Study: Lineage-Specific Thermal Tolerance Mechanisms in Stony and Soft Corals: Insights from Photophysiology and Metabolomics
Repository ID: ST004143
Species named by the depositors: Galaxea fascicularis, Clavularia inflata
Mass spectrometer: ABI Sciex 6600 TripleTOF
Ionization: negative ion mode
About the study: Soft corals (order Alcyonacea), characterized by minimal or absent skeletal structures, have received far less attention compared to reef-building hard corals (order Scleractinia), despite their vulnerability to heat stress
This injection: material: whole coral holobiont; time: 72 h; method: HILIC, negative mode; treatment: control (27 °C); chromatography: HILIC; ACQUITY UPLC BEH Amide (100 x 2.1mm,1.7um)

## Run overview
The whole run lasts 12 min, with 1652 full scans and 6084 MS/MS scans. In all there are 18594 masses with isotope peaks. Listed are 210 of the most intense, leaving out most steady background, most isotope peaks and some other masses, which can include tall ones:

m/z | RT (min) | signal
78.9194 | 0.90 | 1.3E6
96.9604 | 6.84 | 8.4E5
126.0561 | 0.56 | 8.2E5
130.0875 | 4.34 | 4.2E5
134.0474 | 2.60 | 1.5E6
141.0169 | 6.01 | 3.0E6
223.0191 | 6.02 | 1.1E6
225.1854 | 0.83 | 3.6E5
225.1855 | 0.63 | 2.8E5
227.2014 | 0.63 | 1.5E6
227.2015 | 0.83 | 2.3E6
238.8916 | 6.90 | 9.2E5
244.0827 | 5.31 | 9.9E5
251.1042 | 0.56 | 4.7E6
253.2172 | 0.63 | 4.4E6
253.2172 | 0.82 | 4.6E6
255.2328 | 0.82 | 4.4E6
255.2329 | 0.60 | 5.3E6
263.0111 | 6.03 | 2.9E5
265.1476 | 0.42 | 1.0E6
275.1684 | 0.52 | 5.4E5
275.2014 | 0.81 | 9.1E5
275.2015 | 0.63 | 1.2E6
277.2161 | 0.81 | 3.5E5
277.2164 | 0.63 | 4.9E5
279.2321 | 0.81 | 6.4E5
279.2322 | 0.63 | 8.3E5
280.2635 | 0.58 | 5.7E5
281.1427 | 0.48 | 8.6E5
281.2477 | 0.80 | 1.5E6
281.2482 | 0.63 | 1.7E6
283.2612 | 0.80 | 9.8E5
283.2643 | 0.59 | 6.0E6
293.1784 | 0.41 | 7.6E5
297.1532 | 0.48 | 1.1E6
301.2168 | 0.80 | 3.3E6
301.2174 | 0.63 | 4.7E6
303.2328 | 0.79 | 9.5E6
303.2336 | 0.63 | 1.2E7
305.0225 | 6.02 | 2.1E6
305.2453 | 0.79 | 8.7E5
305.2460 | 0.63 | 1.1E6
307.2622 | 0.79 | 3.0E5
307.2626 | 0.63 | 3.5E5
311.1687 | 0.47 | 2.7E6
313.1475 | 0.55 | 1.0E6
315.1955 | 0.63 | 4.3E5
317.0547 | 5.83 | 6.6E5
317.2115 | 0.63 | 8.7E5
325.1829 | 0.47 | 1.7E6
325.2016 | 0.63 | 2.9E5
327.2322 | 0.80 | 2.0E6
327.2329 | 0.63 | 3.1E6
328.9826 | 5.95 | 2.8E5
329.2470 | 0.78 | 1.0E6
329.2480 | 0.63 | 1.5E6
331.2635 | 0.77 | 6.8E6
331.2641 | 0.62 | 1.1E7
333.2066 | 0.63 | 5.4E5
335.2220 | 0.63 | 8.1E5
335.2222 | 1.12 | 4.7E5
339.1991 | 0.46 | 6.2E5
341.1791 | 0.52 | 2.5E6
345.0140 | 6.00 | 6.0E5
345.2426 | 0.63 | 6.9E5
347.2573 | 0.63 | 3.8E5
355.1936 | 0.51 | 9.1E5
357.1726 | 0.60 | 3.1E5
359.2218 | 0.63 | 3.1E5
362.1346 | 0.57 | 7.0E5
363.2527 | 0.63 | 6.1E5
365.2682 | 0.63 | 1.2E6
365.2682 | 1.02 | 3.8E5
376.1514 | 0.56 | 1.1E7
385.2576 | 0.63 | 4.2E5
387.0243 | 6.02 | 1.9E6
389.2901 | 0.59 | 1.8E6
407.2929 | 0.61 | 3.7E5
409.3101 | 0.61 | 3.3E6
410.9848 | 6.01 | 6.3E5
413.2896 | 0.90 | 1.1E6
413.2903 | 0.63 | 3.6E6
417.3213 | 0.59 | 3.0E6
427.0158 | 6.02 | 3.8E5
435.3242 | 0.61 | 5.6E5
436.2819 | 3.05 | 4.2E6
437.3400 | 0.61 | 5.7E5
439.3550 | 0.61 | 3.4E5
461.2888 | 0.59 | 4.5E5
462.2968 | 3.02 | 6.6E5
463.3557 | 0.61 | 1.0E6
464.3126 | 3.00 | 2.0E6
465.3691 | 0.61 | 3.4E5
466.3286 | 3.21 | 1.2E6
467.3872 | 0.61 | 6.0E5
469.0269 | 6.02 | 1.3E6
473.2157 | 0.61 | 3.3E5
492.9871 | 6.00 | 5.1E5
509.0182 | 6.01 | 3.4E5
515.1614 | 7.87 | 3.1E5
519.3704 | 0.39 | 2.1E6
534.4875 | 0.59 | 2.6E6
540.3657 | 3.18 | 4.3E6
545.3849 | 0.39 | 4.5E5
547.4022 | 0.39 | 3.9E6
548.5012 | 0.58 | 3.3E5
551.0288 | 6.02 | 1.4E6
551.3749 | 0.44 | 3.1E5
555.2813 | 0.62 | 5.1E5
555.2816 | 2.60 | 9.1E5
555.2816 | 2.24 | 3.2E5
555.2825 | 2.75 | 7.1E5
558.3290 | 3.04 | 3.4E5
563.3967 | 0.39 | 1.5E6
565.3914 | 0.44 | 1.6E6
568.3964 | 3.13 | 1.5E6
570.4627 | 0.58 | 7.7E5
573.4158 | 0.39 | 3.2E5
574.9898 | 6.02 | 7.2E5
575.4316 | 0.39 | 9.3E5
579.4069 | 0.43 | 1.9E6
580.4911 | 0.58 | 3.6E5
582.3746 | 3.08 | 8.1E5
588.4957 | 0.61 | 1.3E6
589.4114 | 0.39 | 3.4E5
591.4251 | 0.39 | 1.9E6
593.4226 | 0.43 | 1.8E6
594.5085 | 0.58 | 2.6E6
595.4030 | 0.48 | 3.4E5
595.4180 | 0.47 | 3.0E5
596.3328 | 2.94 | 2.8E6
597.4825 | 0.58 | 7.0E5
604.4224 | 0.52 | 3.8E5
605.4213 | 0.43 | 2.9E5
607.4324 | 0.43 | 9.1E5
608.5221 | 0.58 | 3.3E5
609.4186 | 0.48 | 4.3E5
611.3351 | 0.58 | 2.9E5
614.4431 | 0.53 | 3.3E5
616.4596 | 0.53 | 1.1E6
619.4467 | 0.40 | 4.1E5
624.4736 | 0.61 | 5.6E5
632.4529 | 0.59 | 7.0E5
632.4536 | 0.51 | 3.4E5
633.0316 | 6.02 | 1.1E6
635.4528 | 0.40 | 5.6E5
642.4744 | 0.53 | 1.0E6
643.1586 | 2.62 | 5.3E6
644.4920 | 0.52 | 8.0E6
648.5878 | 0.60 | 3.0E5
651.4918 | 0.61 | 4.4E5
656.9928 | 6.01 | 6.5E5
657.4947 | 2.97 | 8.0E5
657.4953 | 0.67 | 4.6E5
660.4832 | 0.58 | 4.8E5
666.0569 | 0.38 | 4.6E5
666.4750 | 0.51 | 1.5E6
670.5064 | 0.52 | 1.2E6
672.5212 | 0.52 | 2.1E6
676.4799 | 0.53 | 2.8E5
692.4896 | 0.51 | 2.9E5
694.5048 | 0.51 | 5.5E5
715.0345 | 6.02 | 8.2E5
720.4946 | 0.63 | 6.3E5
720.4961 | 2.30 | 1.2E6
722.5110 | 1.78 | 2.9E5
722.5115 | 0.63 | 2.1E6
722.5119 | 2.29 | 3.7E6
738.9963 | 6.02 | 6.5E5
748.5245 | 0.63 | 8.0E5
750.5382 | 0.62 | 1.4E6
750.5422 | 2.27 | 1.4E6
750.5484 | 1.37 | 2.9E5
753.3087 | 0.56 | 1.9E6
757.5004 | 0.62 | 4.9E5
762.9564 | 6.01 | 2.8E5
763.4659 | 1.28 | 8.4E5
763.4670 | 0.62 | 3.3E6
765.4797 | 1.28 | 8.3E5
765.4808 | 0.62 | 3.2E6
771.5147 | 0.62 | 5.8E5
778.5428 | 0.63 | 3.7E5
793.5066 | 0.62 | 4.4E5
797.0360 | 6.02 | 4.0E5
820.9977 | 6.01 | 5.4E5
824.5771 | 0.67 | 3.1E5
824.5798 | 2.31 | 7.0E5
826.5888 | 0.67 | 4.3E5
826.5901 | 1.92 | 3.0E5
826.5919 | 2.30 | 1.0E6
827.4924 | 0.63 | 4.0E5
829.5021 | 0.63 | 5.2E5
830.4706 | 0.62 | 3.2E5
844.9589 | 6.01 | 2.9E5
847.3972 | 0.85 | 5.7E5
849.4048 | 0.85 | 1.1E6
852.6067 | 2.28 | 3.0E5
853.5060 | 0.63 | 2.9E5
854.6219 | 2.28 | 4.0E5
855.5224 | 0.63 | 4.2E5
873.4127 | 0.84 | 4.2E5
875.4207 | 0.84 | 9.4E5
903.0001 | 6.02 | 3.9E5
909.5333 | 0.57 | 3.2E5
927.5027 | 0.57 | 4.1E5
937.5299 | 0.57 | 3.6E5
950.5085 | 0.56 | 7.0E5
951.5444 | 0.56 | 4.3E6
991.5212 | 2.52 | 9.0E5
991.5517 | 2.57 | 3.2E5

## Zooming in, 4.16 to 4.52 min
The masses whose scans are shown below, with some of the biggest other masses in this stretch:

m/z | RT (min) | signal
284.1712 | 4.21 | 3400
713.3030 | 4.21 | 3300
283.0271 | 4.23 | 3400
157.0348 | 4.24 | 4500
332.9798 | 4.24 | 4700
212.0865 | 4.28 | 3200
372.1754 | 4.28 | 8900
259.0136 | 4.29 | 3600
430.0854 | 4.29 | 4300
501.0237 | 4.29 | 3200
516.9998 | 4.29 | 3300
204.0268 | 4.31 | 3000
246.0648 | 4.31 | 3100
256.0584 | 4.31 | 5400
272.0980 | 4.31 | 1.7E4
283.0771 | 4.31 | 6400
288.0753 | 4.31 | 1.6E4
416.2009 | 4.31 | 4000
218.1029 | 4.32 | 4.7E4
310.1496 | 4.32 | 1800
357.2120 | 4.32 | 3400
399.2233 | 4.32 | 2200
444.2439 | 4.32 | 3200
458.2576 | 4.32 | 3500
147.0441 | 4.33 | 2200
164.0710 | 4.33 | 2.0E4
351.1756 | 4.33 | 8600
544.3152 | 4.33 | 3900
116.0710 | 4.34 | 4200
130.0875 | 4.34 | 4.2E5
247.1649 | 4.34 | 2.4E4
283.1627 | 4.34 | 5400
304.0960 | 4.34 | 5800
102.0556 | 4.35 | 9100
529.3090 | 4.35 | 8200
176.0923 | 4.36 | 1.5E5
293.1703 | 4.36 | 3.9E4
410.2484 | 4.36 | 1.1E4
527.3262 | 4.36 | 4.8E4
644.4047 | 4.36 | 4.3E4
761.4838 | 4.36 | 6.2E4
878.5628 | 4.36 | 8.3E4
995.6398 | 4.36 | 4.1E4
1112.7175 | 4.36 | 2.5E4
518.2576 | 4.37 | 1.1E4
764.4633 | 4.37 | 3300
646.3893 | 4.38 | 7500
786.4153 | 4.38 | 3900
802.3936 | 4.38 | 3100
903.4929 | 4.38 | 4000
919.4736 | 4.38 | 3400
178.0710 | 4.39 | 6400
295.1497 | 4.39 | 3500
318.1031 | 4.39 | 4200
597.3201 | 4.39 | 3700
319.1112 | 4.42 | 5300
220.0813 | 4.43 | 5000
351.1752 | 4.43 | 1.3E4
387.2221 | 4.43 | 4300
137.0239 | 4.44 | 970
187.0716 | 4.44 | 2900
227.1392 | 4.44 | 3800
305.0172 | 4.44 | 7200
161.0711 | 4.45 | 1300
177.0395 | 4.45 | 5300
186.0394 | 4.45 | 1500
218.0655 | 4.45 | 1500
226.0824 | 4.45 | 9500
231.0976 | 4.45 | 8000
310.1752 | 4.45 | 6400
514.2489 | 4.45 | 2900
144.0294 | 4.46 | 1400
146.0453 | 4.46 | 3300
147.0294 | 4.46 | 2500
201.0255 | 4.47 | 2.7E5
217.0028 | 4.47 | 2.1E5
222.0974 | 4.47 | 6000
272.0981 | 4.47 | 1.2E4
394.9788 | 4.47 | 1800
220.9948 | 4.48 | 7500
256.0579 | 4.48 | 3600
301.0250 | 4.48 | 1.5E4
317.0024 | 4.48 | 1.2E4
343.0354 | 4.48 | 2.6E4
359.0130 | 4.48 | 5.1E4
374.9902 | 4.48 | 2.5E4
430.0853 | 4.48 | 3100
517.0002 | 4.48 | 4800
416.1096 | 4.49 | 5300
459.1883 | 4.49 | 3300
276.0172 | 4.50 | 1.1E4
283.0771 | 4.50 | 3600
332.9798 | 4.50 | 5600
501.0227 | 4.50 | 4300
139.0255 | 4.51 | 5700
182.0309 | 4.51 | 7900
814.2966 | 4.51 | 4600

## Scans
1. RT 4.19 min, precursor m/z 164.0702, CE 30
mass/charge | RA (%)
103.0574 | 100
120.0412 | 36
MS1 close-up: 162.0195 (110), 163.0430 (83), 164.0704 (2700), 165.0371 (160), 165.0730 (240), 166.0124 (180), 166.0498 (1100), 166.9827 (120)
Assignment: Ion formula C9H10NO2-; adduct and structure open. A better scan would help confirm this. Much of the strong signal is not assigned to this ion.

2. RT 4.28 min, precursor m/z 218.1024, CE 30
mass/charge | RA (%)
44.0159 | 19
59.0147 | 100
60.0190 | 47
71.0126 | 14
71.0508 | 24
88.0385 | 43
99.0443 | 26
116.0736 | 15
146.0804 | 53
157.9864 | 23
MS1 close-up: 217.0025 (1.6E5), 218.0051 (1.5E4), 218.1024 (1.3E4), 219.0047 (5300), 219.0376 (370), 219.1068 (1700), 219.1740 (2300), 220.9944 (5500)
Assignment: Ion formula C9H16NO5-; adduct and structure open. A better scan would help confirm this. The spectrum may be mixed.

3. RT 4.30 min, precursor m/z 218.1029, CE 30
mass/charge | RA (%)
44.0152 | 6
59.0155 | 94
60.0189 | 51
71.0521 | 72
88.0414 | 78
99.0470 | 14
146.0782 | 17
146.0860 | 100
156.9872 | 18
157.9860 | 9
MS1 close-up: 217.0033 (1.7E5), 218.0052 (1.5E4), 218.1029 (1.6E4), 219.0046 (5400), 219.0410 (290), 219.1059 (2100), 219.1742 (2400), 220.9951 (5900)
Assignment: Ion formula C9H16NO5-; adduct and structure open. A better scan would help confirm this. Much of the strong signal is not assigned to this ion.

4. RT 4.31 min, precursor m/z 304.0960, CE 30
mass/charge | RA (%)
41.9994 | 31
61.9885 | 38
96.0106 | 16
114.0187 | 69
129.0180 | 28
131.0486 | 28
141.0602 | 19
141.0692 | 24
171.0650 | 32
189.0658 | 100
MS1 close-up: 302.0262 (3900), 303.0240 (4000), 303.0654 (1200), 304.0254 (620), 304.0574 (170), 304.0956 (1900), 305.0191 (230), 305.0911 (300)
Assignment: Ion formula probably C11H18N3O5S-.
Fragment ions:
m/z 41.9994 CNO-
m/z 114.0187 C4H4NO3-
m/z 129.0180 C3H3N3O3-•
m/z 131.0486 C7H5N3-•
m/z 189.0658 C10H9N2O2-

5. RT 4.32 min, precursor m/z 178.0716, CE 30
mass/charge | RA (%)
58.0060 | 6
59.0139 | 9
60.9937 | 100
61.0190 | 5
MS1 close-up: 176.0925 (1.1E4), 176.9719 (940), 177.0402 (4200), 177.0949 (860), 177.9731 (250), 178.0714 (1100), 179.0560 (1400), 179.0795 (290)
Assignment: Ion formula C6H12NO5-; adduct and structure open.
Fragment ions:
m/z 59.0139 C2H3O2-
m/z 60.9937 CHO3-

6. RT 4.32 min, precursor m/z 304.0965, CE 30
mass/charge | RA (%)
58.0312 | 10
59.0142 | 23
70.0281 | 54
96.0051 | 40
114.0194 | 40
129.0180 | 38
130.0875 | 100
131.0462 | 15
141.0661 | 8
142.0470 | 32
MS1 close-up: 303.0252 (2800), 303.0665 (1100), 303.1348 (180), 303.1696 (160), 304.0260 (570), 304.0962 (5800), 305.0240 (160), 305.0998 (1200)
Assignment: Small ions: 114.0194 C4H4NO3-, 59.0142 C2H3O2-. Formula: undetermined. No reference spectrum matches.

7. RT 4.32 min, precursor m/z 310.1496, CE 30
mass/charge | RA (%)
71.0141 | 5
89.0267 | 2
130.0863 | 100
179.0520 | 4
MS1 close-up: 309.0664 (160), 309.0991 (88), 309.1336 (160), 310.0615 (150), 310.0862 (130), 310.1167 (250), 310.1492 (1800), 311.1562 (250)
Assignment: Ion formula probably C12H24NO8-.
Fragment ions:
m/z 71.0141 C3H3O2-
m/z 130.0863 C6H12NO2-

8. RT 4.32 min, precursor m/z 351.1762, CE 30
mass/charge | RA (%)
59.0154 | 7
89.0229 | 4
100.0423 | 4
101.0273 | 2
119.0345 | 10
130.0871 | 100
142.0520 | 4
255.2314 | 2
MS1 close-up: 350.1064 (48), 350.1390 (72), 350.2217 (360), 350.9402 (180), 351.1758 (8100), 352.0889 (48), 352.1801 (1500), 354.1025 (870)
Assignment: Ion formula probably C14H27N2O8-.
Fragment ions:
m/z 119.0345 C4H7O4-
m/z 130.0871 C6H12NO2-
m/z 142.0520 C6H8NO3-

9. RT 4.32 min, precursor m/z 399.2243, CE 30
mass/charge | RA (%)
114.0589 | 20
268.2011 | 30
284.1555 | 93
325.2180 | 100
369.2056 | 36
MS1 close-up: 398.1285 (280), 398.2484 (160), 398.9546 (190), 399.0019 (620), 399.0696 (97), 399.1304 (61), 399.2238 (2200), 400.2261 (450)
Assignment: Ion formula C18H31N4O6-; adduct and structure open. A better scan would help confirm this.

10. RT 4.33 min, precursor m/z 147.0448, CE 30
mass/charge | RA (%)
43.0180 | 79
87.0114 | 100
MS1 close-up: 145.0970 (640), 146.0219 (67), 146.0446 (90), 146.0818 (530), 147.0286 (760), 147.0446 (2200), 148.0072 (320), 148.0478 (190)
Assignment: Ion formula probably C9H7O2-. A better scan would help confirm this. Much of the strong signal is not assigned to this ion.

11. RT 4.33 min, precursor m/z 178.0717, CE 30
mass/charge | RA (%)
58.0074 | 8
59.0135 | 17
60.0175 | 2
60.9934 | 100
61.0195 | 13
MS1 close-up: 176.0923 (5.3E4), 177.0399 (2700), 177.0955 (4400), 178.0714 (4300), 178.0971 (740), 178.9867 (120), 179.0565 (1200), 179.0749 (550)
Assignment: Ion formula C6H12NO5-; adduct and structure open.
Fragment ions:
m/z 59.0135 C2H3O2-
m/z 60.9934 CHO3-

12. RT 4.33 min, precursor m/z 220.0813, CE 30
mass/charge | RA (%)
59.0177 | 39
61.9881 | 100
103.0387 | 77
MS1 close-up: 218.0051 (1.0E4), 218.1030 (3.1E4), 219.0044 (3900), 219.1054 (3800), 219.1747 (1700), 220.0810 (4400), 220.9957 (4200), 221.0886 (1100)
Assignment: Ion formula C8H14NO6-; adduct and structure open. A better scan would help confirm this.

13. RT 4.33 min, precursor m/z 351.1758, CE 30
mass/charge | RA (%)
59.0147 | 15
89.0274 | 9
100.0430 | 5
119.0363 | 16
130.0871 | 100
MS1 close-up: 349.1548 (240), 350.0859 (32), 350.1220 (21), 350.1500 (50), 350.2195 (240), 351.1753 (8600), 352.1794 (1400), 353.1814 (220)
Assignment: Ion formula probably C14H27N2O8-.
Fragment ions:
m/z 59.0147 C2H3O2-
m/z 130.0871 C6H12NO2-

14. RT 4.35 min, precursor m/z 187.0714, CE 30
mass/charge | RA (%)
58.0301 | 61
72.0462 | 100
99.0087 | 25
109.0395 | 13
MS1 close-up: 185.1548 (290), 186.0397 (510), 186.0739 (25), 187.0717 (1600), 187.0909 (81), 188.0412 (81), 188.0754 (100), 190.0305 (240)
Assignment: Likely formula C7H12N2O4 ([M-H]-, ion C7H11N2O4-).
Fragment ions:
m/z 58.0301 C2H4NO-
m/z 72.0462 C3H6NO-
m/z 99.0087 C4H3O3-
m/z 109.0395 C5H5N2O-

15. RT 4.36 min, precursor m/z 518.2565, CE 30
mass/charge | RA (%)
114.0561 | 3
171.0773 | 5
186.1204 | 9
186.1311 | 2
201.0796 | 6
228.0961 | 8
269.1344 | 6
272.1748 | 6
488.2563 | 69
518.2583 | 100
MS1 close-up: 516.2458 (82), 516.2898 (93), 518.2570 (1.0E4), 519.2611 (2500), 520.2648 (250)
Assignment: Likely formula C25H37N5O7 ([M-H]-, ion C25H36N5O7-).

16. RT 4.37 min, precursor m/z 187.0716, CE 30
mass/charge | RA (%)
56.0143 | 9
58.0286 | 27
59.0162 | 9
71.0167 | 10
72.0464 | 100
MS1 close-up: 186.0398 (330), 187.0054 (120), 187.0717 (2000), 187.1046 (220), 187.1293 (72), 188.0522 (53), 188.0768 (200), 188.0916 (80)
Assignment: Likely formula C7H12N2O4 ([M-H]-, ion C7H11N2O4-). A better scan would help confirm this.
Fragment ions:
m/z 56.0143 C2H2NO-
m/z 58.0286 C2H4NO-
m/z 72.0464 C3H6NO-

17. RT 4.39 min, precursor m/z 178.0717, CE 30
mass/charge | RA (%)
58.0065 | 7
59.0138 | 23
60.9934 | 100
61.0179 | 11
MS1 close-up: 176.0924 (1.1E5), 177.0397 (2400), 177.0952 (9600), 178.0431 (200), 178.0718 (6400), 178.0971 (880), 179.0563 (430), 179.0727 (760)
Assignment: Ion formula C6H12NO5-; adduct and structure open.
Fragment ions:
m/z 59.0138 C2H3O2-
m/z 60.9934 CHO3-

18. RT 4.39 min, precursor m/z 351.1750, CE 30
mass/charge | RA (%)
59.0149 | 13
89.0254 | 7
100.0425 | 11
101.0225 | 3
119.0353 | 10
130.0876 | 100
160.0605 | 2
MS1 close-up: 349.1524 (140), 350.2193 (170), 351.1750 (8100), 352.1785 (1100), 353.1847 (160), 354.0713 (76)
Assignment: Ion formula probably C14H27N2O8-.
Fragment ions:
m/z 59.0149 C2H3O2-
m/z 89.0254 C3H5O3-
m/z 119.0353 C4H7O4-
m/z 130.0876 C6H12NO2-

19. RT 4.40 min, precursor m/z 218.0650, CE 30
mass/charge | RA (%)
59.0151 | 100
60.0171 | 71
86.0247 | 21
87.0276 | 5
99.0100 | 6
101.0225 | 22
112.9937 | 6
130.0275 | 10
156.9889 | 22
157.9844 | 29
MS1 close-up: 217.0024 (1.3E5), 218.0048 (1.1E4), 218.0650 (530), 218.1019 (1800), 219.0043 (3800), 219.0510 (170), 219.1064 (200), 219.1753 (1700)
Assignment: Ion formula probably C8H12NO6-. The call may need more than this one scan. The spectrum may be mixed.

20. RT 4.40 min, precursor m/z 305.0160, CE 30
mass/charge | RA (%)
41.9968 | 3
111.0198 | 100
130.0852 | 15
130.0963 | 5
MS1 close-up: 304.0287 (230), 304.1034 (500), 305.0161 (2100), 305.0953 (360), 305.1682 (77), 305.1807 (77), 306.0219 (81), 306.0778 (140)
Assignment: Ion formula probably C7H13O11S-. Another ion of the same compound would help confirm this. Much of the strong signal is not assigned to this ion.

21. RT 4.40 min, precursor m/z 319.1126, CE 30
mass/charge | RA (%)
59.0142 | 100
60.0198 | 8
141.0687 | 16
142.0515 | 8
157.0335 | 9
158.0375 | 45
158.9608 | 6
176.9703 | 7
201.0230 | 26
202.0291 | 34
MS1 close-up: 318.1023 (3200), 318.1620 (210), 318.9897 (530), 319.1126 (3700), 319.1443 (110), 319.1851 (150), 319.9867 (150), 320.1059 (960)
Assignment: Small ions: 142.0515 C6H8NO3-, 59.0142 C2H3O2-. Formula: undetermined. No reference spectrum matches.

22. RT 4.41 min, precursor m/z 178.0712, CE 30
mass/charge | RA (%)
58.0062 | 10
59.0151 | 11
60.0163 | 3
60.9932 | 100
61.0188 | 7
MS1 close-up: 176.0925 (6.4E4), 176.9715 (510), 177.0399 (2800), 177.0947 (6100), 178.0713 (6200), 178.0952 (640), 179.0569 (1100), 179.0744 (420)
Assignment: Ion formula C6H12NO5-; adduct and structure open.
Fragment ions:
m/z 60.9932 CHO3-

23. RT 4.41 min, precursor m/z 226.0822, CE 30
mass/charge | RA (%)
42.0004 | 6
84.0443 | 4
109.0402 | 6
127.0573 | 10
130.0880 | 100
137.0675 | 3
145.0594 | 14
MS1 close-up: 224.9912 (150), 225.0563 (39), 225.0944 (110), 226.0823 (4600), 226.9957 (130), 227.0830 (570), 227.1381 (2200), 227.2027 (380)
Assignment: Ranked ion formulas (unconfirmed): C9H12N3O4-, score 0.67. The first would be C9H13N3O4 as [M-H]-. Under C9H12N3O4-: fragment formulas: 130.0880 C6H12NO2-, 109.0402 C5H5N2O-, 84.0443 C4H6NO-. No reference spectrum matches.

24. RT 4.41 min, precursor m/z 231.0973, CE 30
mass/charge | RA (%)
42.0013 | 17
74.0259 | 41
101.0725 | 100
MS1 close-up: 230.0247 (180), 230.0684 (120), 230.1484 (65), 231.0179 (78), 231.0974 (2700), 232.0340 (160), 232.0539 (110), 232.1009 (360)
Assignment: Likely formula C9H16N2O5 ([M-H]-, ion C9H15N2O5-). A better scan would help confirm this.
Fragment ions:
m/z 101.0725 C4H9N2O-

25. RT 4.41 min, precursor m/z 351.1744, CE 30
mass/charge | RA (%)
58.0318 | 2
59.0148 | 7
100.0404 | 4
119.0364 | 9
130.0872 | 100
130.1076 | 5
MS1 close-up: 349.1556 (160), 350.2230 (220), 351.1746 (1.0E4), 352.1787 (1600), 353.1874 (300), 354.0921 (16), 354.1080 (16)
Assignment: Ion formula probably C14H27N2O8-.
Fragment ions:
m/z 59.0148 C2H3O2-
m/z 130.0872 C6H12NO2-

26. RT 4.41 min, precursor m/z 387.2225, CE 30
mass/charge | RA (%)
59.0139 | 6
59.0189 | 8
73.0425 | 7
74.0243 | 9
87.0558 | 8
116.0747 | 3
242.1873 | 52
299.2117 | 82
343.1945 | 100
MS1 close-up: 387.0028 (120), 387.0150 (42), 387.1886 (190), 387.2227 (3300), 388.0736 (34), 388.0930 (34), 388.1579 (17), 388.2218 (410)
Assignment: Likely formula C17H32N4O6 ([M-H]-, ion C17H31N4O6-). A better scan would help confirm this.
Fragment ions:
m/z 59.0139 C2H3O2-
m/z 74.0243 C2H4NO2-
m/z 87.0558 C3H7N2O-
m/z 242.1873 C12H24N3O2-

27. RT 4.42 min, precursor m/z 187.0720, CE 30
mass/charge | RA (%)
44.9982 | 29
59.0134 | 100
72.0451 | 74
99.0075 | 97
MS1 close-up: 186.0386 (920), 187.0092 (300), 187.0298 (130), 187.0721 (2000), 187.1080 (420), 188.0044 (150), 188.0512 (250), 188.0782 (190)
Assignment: Likely formula C7H12N2O4 ([M-H]-, ion C7H11N2O4-).
Fragment ions:
m/z 44.9982 CHO2-
m/z 59.0134 C2H3O2-
m/z 72.0451 C3H6NO-
m/z 99.0075 C4H3O3-

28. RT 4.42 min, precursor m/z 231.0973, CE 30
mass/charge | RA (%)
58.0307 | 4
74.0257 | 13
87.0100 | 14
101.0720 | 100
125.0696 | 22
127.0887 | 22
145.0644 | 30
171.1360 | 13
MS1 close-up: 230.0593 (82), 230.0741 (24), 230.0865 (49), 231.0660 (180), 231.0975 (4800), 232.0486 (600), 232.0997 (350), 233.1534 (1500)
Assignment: Ion formula probably C9H15N2O5-.
Fragment ions:
m/z 74.0257 C2H4NO2-
m/z 101.0720 C4H9N2O-
m/z 127.0887 C6H11N2O-

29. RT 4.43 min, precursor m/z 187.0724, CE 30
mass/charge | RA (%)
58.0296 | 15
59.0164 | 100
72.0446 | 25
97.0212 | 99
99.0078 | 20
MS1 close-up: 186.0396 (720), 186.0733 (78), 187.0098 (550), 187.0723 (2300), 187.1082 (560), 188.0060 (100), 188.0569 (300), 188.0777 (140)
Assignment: Ion formula probably C7H11N2O4-. Much of the strong signal is not assigned to this ion.

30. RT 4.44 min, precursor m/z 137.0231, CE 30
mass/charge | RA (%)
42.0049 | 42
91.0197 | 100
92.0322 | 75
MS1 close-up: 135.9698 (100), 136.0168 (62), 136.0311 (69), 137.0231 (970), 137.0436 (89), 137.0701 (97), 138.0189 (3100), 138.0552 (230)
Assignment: Ion formula probably C7H5O3-. Much of the strong signal is not assigned to this ion.

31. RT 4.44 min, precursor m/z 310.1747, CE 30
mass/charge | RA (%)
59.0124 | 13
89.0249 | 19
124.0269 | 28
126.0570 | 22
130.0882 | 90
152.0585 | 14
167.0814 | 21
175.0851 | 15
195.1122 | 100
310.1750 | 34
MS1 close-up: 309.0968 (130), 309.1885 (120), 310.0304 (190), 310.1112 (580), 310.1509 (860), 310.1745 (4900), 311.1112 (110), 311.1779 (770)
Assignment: Ion formula probably C15H24N3O4-.
Fragment ions:
m/z 89.0249 C3H5O3-
m/z 124.0269 C5H4N2O2-•
m/z 126.0570 C6H8NO2-
m/z 130.0882 C6H12NO2-
m/z 152.0585 C7H8N2O2-•
m/z 167.0814 C8H11N2O2-
m/z 310.1750 C15H24N3O4- (precursor)

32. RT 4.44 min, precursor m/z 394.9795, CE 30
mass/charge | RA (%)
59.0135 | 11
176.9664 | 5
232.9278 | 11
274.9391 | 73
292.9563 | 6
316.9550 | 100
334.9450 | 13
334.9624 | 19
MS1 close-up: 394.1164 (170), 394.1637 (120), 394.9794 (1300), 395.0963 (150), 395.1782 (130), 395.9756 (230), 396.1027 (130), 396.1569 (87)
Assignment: Likely inorganic or metal-containing ion.

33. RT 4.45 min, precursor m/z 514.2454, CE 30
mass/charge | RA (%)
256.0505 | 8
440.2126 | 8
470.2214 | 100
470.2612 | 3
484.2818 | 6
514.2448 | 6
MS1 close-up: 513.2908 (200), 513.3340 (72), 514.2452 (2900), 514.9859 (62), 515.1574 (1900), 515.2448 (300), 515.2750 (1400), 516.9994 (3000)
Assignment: Ranked ion formulas (unconfirmed): C25H40NO8S-, score 0.51. The first would be C25H41NO8S as [M-H]-. Under C25H40NO8S-: peaks explained: 470.2214 C23H36NO7S-, 440.2126 C22H34NO6S-, 256.0505 C7H14NO7S-. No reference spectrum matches.

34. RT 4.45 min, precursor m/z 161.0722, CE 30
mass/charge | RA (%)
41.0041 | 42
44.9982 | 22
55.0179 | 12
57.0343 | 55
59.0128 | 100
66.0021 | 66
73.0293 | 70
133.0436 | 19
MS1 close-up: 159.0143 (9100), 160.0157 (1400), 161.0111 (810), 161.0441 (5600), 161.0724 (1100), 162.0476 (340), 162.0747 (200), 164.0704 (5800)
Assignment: Small ions: 57.0343 C3H5O-, 55.0179 C3H3O-, 41.0041 C2HO-. Formula: undetermined. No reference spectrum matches. The spectrum may be mixed.

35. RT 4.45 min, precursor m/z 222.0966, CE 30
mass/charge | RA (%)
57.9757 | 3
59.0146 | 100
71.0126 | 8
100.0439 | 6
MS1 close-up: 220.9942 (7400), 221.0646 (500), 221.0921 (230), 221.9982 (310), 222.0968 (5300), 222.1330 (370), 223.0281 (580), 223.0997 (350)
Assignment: Ion formula C8H16NO6-; adduct and structure open.
Fragment ions:
m/z 59.0146 C2H3O2-

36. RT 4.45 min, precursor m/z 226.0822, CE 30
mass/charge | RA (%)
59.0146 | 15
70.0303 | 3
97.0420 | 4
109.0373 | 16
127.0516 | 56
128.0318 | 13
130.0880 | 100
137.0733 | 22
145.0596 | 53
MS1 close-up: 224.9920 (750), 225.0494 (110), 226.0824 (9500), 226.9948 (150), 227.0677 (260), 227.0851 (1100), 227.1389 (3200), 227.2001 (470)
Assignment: Small ions: 130.0880 C6H12NO2-, 59.0146 C2H3O2-. Formula: undetermined. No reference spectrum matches.

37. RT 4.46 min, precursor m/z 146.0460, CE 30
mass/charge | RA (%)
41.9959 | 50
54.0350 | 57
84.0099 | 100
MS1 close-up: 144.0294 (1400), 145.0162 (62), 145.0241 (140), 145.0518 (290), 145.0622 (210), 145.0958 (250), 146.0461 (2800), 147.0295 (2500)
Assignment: Likely formula C5H9NO4 ([M-H]-, ion C5H8NO4-).
Fragment ions:
m/z 54.0350 C3H4N-
m/z 84.0099 C3H2NO2-

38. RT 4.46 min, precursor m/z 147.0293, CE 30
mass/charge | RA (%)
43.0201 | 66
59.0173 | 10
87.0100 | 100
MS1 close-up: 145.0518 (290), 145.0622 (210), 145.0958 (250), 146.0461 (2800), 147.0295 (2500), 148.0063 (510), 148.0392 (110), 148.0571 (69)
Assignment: Ion formula probably C5H7O5-. Another ion of the same compound would help confirm this.

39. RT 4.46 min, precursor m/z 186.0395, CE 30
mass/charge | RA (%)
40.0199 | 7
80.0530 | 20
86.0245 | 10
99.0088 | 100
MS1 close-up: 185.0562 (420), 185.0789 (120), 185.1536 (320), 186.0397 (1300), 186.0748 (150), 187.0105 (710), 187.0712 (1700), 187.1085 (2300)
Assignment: Ion formula probably C7H8NO5-. A better scan would help confirm this.
Fragment ions:
m/z 40.0199 C2H2N-
m/z 86.0245 C3H4NO2-
m/z 99.0088 C4H3O3-

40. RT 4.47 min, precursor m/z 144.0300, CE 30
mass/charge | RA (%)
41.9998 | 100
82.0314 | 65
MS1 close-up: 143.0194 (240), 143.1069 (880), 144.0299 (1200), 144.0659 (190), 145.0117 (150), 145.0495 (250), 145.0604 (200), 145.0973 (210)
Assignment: Ion formula probably C5H6NO4-. A better scan would help confirm this.

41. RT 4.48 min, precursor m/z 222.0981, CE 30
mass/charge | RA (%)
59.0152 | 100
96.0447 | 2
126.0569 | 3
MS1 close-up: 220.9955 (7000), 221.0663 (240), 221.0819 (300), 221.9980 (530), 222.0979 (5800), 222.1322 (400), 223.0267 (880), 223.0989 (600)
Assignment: Ion formula C8H16NO6-; adduct and structure open. A better scan would help confirm this.

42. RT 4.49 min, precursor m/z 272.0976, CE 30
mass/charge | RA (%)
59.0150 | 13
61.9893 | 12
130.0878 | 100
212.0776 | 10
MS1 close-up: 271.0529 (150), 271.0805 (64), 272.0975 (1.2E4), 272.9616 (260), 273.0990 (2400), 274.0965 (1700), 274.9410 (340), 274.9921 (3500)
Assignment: Losses from the precursor: C2H4O2 to 212.0776. Ranked ion formulas (unconfirmed): C8H18NO9-, score 0.59. Under C8H18NO9-: assigned product ions: 212.0776 C6H14NO7-, 130.0878 C6H12NO2-. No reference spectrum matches.

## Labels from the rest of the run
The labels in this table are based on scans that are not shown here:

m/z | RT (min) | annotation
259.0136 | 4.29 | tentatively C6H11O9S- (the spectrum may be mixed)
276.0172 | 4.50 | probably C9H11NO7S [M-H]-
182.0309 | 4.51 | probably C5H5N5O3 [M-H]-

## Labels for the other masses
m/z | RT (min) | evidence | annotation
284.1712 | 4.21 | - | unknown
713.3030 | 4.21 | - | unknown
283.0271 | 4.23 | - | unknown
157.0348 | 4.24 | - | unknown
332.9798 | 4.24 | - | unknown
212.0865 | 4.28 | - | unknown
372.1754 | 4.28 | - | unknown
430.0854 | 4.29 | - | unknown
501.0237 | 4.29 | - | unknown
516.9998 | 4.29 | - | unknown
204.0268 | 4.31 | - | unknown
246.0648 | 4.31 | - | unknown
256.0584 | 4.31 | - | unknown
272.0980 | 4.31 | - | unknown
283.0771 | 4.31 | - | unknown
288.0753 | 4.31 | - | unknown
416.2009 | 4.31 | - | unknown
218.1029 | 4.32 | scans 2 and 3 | probably C9H16NO5- (the spectrum may be mixed)
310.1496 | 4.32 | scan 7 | tentatively C12H24NO8-
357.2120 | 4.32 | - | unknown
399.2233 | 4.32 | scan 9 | probably C18H31N4O6-
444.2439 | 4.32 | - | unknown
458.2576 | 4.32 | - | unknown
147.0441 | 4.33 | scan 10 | tentatively C9H7O2- (the spectrum may be mixed)
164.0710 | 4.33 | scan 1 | probably C9H10NO2- (the spectrum may be mixed)
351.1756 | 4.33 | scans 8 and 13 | tentatively C14H27N2O8-
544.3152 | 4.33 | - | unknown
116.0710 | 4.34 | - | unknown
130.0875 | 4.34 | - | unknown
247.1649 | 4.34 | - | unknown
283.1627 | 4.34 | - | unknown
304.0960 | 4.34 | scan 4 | tentatively C11H18N3O5S-
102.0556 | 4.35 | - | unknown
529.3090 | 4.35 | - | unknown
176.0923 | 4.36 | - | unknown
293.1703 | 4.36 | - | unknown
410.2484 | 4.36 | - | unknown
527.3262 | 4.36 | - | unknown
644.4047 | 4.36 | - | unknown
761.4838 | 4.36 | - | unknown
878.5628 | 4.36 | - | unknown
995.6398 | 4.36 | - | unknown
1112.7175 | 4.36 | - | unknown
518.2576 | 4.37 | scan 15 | probably C25H37N5O7 [M-H]-
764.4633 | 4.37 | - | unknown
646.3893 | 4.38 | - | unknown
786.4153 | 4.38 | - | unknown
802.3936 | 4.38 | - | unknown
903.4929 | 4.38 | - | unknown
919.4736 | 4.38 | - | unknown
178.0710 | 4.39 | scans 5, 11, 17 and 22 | C6H12NO5-
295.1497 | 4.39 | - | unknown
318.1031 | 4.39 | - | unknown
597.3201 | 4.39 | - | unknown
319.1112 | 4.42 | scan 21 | unknown
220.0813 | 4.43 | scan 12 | probably C8H14NO6-
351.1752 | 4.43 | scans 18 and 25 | tentatively C14H27N2O8-
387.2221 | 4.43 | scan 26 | probably C17H32N4O6 [M-H]-
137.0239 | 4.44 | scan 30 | tentatively C7H5O3- (the spectrum may be mixed)
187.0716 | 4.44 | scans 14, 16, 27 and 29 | probably C7H12N2O4 [M-H]-
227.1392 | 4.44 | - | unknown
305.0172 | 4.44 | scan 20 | tentatively C7H13O11S- (the spectrum may be mixed)
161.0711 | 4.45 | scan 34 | unknown
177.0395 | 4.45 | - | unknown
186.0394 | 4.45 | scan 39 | tentatively C7H8NO5-
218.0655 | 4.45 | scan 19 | tentatively C8H12NO6- (the spectrum may be mixed)
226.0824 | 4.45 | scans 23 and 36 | unknown
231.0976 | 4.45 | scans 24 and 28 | probably C9H16N2O5 [M-H]-
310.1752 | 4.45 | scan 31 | tentatively C15H24N3O4-
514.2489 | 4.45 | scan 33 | unknown
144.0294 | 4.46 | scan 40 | tentatively C5H6NO4-
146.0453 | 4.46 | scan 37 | probably C5H9NO4 [M-H]-
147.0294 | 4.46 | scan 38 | tentatively C5H7O5-
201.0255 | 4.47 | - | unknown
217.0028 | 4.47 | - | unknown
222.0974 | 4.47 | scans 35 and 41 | C8H16NO6-
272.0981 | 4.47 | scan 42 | unknown
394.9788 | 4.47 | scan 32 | probably an inorganic or metal-containing ion
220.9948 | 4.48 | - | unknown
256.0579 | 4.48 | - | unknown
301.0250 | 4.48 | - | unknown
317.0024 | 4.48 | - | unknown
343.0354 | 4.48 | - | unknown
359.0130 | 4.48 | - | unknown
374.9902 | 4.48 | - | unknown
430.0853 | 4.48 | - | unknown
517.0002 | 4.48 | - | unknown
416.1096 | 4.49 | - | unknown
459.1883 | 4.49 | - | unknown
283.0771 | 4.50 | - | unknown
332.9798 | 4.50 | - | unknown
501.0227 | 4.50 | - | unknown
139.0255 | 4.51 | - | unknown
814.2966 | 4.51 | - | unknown